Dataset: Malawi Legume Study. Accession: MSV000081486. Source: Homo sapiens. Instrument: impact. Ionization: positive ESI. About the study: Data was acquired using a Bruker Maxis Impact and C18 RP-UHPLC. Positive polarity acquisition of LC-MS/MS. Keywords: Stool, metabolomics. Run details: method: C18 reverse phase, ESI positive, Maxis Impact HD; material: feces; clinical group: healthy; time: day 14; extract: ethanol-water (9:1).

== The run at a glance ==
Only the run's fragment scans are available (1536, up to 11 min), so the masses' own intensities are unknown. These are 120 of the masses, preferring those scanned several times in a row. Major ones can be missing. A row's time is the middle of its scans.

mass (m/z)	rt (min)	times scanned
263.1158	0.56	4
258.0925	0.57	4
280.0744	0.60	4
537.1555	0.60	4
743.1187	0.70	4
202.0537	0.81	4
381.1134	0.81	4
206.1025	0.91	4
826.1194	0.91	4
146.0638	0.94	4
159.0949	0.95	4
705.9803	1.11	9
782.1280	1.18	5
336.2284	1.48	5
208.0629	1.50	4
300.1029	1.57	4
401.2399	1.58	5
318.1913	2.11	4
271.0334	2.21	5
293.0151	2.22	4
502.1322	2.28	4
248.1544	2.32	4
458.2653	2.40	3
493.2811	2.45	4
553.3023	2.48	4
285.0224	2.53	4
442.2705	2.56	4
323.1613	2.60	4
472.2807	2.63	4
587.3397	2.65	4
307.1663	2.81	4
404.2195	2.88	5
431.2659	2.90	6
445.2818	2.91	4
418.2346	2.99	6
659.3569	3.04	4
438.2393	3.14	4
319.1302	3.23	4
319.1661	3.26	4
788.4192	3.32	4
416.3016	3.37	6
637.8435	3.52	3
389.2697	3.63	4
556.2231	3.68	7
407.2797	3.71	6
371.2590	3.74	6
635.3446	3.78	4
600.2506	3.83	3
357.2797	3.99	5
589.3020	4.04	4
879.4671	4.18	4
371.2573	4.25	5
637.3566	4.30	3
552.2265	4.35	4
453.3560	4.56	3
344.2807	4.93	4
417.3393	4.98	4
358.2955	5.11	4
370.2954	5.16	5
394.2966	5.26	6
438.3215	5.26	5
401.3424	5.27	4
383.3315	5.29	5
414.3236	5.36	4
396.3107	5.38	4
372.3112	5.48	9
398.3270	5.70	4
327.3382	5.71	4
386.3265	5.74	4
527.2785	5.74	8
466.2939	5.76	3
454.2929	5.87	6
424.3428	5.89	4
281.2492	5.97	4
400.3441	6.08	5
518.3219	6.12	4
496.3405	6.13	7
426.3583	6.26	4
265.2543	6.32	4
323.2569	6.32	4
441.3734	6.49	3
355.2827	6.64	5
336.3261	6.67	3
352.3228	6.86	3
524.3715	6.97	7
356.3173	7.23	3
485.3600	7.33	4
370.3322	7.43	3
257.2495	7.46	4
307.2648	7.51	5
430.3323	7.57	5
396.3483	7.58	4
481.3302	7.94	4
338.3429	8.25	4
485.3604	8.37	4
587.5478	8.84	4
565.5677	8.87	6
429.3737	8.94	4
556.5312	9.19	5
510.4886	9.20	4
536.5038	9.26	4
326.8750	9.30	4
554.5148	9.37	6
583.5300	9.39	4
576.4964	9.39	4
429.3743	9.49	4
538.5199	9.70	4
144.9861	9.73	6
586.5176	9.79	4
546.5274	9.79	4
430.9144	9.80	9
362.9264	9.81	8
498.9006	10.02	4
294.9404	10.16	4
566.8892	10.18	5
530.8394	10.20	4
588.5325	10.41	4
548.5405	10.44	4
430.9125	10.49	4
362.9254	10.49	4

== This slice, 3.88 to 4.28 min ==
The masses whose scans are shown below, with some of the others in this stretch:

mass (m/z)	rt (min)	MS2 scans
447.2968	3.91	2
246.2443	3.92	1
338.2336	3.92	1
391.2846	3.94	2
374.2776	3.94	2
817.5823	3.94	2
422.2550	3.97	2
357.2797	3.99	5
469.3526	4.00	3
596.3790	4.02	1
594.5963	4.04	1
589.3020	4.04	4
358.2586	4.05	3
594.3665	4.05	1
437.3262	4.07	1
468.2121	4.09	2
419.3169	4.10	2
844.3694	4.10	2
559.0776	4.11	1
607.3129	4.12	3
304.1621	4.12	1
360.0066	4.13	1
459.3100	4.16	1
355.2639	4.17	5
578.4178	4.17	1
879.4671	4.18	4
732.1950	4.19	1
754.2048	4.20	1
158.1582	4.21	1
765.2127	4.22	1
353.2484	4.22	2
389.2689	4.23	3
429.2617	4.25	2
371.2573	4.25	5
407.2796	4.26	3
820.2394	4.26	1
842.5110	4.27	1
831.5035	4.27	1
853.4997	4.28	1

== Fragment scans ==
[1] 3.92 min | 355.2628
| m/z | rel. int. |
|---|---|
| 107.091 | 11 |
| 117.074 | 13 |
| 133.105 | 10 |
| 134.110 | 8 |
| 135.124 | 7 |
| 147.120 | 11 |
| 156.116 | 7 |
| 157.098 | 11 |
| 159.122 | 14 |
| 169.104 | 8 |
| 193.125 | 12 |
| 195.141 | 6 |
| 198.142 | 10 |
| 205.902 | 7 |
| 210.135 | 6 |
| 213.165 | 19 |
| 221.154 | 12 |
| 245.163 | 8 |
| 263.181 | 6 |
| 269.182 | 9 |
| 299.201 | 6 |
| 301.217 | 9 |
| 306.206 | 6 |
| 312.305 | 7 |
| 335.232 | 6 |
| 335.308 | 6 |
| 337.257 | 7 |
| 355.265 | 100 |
Ion formula probably C24H35O2+.

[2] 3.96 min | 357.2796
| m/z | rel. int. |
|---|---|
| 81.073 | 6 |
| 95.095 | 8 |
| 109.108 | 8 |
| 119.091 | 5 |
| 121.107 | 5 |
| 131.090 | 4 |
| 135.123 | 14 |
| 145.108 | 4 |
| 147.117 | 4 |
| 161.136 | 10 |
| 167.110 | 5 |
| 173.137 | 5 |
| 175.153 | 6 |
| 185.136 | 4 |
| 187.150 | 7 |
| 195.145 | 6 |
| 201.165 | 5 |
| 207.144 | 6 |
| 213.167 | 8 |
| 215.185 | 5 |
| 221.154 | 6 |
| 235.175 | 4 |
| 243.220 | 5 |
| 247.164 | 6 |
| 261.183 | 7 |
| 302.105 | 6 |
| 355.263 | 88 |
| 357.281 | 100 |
Ion formula probably C24H37O2+.

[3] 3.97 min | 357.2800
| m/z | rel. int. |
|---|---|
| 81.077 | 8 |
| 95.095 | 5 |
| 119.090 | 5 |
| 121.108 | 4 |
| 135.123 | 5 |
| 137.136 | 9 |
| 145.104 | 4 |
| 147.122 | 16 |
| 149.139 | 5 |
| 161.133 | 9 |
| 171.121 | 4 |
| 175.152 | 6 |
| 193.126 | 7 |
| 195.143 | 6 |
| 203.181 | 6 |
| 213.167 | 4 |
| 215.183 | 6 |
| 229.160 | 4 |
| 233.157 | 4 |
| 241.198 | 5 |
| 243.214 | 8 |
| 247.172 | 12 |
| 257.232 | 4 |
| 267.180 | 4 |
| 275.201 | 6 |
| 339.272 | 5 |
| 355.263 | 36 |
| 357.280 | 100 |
Ion formula probably C24H37O2+.

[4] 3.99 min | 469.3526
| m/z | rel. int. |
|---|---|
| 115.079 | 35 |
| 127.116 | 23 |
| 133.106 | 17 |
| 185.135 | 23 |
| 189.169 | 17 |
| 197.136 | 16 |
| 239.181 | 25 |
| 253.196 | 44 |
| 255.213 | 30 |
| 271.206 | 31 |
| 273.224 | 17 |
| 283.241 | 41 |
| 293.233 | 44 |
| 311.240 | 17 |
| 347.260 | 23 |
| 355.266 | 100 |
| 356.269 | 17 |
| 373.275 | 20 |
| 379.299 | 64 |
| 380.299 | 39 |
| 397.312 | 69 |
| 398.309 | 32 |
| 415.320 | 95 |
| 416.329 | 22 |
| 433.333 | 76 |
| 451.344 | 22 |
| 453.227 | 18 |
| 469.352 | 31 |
Ion formula probably C27H49O6+.

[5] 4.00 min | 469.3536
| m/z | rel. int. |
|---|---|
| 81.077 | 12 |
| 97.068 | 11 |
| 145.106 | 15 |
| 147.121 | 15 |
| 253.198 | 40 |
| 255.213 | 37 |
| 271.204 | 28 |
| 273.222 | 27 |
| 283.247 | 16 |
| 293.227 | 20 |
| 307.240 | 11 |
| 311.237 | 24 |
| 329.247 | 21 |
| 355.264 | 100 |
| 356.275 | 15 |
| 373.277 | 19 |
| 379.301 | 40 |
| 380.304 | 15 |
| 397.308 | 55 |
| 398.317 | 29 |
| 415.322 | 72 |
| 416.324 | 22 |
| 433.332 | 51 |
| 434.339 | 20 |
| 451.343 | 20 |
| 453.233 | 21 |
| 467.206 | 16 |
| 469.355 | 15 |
C27H49O6+; most likely C27H48O6 as [M+H]+. No structure assigned. Class: Steroids and steroid derivatives.
Peak assignments:
469.355 C27H49O6+ (precursor)
451.343 C27H47O5+ (H2O lost)
433.332 C27H45O4+ (2 H2O lost)
415.322 C27H43O3+ (3 H2O lost)
397.308 C27H41O2+
379.301 C27H39O+
355.264 C24H35O2+
255.213 C19H27+

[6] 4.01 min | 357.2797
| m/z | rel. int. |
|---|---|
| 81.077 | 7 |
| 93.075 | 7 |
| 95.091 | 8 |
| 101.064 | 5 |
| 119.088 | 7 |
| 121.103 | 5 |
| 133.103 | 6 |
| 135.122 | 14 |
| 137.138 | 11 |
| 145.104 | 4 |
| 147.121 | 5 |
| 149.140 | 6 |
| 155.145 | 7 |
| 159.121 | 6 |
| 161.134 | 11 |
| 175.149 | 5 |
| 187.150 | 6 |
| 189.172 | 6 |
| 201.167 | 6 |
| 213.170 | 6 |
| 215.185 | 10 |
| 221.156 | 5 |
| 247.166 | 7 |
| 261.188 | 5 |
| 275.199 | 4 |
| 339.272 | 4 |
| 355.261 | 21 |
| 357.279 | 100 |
Ion formula probably C24H37O2+.

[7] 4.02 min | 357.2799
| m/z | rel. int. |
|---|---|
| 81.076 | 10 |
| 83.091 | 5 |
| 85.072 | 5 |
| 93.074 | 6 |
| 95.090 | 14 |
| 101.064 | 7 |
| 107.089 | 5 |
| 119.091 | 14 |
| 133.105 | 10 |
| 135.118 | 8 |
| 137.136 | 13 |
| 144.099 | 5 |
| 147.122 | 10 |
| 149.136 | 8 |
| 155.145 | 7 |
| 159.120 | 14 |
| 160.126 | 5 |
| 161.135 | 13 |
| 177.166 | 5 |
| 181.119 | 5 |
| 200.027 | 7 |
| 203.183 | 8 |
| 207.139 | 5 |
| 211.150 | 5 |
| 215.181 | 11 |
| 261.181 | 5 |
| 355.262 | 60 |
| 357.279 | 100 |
Composition C24H37O2+; not identified further.

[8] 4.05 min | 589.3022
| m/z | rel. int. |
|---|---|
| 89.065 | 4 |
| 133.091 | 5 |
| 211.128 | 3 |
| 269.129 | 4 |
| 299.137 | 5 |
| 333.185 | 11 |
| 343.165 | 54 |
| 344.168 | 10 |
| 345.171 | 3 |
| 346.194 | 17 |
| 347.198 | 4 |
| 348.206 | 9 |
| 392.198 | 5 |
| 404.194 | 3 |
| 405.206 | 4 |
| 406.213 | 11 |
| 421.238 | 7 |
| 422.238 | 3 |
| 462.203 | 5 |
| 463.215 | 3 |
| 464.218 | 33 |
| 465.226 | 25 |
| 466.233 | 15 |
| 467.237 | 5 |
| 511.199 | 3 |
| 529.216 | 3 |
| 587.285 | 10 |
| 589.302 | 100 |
Tentatively C=CC1=C(C)C(CC2=NC(=Cc3[nH]c(CC4NC(=O)C(C)=C4CC)c(C)c3CCC(=O)O)C(CCC(=O)O)=C2C)NC1=O (C33H40N4O6, [M+H]+). Class: Tetrapyrroles and derivatives. This scan alone may not settle the call.
Possible structures for C33H40N4O6 [M+H]+ (probability):
C=CC1=C(C)C(CC2=NC(=Cc3[nH]c(CC4NC(=O)C(C)=C4CC)c(C)c3CCC(=O)O)C(CCC(=O)O)=C2C)NC1=O (0.58)
not listed (0.42)
Peak assignments:
589.302 C33H41N4O6+ (precursor)
466.233 C26H32N3O5+ (C7H9NO lost)
465.226 C28H33O6+ (C5H8N4 lost)
464.218 C26H30N3O5+ (C7H11NO lost)
462.203 C26H28N3O5+ (C7H13NO lost)
406.213 C24H28N3O3+ (C9H13NO3 lost)
405.206 C26H29O4+ (C7H12N4O2 lost)
348.206 C22H26N3O+
346.194 C22H24N3O+
343.165 C19H23N2O4+
333.185 C23H25O2+
269.129 C16H17N2O2+
211.128 C7H19N2O5+

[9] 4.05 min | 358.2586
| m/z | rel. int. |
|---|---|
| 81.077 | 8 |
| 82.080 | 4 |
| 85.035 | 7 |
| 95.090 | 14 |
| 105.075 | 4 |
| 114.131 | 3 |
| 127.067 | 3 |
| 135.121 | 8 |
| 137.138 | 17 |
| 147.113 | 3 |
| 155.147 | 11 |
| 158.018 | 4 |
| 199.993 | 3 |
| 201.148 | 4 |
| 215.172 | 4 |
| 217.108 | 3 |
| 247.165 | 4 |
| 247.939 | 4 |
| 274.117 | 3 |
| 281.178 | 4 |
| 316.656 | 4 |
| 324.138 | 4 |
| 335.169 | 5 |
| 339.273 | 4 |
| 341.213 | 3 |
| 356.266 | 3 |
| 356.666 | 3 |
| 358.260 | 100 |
Ion formula probably C19H36NO5+. This scan alone may not settle the call.

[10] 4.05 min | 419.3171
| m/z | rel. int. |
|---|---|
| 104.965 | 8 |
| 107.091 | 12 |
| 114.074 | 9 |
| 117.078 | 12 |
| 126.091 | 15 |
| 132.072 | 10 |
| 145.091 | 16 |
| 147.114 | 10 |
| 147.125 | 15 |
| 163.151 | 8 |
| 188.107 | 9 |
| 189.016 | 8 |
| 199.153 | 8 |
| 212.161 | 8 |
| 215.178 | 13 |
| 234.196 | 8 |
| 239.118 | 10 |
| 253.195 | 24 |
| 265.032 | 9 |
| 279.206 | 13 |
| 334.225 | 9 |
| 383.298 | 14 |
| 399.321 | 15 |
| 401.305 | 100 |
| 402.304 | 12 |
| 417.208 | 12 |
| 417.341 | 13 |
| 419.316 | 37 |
Ion formula probably C26H43O4+. Some main peaks are unassigned, so the spectrum may be mixed.

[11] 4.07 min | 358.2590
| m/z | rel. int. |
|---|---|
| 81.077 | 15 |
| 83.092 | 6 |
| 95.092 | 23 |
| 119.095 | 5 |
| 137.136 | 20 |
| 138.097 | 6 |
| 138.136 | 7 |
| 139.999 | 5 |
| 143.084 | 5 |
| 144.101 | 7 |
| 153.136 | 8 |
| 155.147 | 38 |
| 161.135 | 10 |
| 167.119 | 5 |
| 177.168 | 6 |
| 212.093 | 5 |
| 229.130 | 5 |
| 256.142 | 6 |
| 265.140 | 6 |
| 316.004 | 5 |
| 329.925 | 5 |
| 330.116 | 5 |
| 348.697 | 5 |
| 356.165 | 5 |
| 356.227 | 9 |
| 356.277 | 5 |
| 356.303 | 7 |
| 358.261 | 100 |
Ion formula probably C19H36NO5+. This scan alone may not settle the call.

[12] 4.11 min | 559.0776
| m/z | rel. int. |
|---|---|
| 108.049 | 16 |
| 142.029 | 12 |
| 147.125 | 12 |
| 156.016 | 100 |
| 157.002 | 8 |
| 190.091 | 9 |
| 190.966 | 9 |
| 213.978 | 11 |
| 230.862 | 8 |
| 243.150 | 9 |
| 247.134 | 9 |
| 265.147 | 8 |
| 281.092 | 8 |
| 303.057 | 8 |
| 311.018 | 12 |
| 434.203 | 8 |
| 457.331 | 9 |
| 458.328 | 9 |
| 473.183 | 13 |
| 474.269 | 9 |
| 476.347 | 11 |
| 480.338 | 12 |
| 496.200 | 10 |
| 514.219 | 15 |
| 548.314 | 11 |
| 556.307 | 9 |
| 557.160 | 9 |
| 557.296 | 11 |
Ion formula probably C24H23N4O6S3+.
Peak assignments:
190.966 C5H3O6S+
108.049 C3H10NOS+

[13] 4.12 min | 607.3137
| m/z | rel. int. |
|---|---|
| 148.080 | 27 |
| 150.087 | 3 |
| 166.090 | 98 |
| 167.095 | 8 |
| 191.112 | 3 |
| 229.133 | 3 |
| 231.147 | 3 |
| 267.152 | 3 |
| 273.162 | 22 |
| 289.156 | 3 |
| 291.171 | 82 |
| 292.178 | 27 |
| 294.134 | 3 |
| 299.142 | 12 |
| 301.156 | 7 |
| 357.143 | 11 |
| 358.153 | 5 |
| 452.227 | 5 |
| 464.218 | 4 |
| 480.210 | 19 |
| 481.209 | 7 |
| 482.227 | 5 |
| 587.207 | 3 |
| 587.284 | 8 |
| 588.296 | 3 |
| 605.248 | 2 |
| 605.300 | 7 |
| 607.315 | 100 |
C33H43N4O7+; most likely C33H42N4O7 as [M+H]+. No structure assigned. Class: Tetrapyrroles and derivatives.
Peak assignments:
607.315 C33H43N4O7+ (precursor)
482.227 C26H32N3O6+ (C7H11NO lost)
480.210 C26H30N3O6+ (C7H13NO lost)
301.156 C17H21N2O3+
299.142 C22H19O+
291.171 C16H23N2O3+

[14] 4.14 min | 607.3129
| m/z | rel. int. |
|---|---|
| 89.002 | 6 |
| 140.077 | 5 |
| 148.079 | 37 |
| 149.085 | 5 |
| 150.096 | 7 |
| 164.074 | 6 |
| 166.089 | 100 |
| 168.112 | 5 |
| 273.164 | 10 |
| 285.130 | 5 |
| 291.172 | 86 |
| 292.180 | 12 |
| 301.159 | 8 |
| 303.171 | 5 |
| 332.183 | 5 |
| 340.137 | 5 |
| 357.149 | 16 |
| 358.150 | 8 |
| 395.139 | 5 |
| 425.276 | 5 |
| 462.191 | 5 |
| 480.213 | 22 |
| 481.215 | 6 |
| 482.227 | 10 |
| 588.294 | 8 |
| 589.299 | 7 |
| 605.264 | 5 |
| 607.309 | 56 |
C33H43N4O7+; most likely C33H42N4O7 as [M+H]+. No structure assigned. Class: Tetrapyrroles and derivatives.
Peak assignments:
607.309 C33H43N4O7+ (precursor)
589.299 C33H41N4O6+ (H2O lost)
482.227 C26H32N3O6+ (C7H11NO lost)
480.213 C26H30N3O6+ (C7H13NO lost)
462.191 C27H28NO6+ (C6H15N3O lost)
425.276 C21H37N4O5+ (C12H6O2 lost)
357.149 C24H21O3+
340.137 C16H22NO7+
303.171 C17H23N2O3+
301.159 C22H21O+
292.180 C19H22N3+
285.130 C21H17O+
273.164 C21H21+
168.112 C8H14N3O+

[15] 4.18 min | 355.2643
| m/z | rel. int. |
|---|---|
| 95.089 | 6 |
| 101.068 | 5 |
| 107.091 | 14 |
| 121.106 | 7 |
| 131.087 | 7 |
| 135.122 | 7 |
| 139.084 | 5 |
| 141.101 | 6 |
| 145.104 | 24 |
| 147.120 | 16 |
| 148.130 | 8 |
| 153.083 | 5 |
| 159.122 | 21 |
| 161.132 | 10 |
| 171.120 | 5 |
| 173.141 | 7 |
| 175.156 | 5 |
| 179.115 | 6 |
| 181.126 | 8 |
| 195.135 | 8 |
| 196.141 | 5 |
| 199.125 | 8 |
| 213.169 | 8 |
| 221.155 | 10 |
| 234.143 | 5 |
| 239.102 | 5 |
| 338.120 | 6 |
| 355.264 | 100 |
Ion formula probably C24H35O2+.

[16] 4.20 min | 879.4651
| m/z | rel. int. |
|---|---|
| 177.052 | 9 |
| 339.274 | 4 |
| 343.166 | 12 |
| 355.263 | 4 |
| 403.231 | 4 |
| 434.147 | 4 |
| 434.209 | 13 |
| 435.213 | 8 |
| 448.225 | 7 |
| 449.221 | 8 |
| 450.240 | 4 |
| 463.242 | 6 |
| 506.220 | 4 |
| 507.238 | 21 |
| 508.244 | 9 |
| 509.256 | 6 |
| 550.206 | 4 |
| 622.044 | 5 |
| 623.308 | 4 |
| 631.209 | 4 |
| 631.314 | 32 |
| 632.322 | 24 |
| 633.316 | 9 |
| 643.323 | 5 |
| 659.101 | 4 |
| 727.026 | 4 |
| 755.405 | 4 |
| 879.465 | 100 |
Ion formula probably C42H71O19+. This scan alone may not settle the call.
Peak assignments:
879.465 C42H71O19+ (precursor)
755.405 C35H63O17+ (C7H8O2 lost)
633.316 C30H49O14+
631.314 C27H51O16+
631.209 C24H39O19+
623.308 C25H51O17+
509.256 C23H41O12+
449.221 C17H37O13+
435.213 C34H27+
403.231 C20H35O8+
355.263 C24H35O2+

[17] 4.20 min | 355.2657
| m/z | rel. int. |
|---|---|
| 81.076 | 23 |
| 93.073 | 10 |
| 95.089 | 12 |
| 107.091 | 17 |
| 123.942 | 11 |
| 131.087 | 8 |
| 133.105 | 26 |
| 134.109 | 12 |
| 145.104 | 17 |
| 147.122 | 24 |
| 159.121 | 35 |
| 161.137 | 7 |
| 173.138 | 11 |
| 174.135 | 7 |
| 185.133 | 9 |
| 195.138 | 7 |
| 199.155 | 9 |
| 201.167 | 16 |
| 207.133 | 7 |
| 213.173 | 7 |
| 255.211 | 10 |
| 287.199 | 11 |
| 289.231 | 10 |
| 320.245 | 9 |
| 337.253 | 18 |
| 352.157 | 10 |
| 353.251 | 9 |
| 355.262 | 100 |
Composition C24H35O2+; not identified further. This scan alone may not settle the call. Some main peaks are unassigned, so the spectrum may be mixed.

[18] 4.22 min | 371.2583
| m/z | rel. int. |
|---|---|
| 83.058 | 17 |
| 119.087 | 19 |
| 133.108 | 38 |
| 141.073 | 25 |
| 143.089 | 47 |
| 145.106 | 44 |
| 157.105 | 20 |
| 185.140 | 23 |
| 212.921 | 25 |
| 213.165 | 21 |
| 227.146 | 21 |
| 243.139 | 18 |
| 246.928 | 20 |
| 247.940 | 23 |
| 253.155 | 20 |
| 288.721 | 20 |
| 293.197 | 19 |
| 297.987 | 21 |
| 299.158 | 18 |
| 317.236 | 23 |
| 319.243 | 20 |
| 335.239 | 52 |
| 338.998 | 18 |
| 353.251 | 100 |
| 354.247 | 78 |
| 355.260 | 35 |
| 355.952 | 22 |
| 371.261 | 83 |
Composition C24H35O3+; not identified further. Some main peaks are unassigned, so the spectrum may be mixed.

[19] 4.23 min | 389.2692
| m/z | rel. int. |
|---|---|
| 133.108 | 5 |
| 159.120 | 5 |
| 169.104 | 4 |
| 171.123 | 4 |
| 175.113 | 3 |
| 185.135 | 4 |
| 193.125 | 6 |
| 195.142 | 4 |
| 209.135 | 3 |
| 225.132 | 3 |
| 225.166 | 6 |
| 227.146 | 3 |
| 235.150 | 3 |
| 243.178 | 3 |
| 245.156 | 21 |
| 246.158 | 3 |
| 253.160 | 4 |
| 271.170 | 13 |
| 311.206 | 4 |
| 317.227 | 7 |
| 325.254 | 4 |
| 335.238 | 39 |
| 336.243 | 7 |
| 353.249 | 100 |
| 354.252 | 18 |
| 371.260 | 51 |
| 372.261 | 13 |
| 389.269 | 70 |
[M+H-H2O]+ of C24H38O5, probably 7-Ketodeoxycholic acid, CC(CCC(=O)O)C1CCC2C3C(=O)CC4CC(O)CCC4(C)C3CC(O)C12C. Class: Steroids and steroid derivatives.
Possible structures (probability):
7-Ketodeoxycholic acid, CC(CCC(=O)O)C1CCC2C3C(=O)CC4CC(O)CCC4(C)C3CC(O)C12C as [M+H-H2O]+ (0.71)
CC(CCC(=O)O)C1CCC2C3=CCC4CC(O)CCC4(C)C3=CC(O)C21C as [M+H]+ (0.04)
not listed (0.25)
Peak assignments:
389.269 C24H37O4+ (precursor)
371.260 C24H35O3+ (H2O lost)
353.249 C24H33O2+ (2 H2O lost)
335.238 C24H31O+ (3 H2O lost)
317.227 C24H29+
271.170 C18H23O2+ (C6H14O2 lost)

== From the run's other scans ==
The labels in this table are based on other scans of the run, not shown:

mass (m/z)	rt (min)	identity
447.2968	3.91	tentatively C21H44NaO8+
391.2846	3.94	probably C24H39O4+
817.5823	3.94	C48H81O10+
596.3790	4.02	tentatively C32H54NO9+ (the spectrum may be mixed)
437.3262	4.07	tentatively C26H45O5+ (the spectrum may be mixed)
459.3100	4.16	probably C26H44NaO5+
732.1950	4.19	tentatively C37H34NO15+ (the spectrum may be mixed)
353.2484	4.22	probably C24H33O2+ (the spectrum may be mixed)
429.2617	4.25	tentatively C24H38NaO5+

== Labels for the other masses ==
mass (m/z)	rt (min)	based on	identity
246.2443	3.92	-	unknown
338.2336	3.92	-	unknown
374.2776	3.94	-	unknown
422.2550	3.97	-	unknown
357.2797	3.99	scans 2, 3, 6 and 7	tentatively C24H37O2+
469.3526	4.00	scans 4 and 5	probably C27H48O6 [M+H]+
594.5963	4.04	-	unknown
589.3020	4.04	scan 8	tentatively C=CC1=C(C)C(CC2=NC(=Cc3[nH]c(CC4NC(=O)C(C)=C4CC)c(C)c3CCC(=O)O)C(CCC(=O)O)=C2C)NC1=O, C33H40N4O6 [M+H]+
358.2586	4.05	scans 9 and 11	tentatively C19H36NO5+
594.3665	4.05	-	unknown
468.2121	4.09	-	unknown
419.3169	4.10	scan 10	tentatively C26H43O4+ (the spectrum may be mixed)
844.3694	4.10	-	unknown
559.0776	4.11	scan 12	tentatively C24H23N4O6S3+
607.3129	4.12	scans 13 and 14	probably C33H42N4O7 [M+H]+
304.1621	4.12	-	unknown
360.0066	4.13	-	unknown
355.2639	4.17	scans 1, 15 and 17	tentatively C24H35O2+
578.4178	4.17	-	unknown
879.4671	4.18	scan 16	tentatively C42H71O19+
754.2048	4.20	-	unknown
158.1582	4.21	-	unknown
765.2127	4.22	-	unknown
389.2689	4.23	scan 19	likely 7-Ketodeoxycholic acid, C24H38O5 [M+H-H2O]+
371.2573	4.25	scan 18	probably C24H35O3+ (the spectrum may be mixed)
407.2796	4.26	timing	probably [M+H]+ of the molecule that gives 389.2689 (likely 7-Ketodeoxycholic acid)
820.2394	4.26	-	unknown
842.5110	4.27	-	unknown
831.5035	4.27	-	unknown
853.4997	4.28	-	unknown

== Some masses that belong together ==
- At 4.23 min, 2 masses probably come from one molecule, likely 7-Ketodeoxycholic acid (C24H38O5): 389.2689 [M+H-H2O]+ and 407.2796 [M+H]+.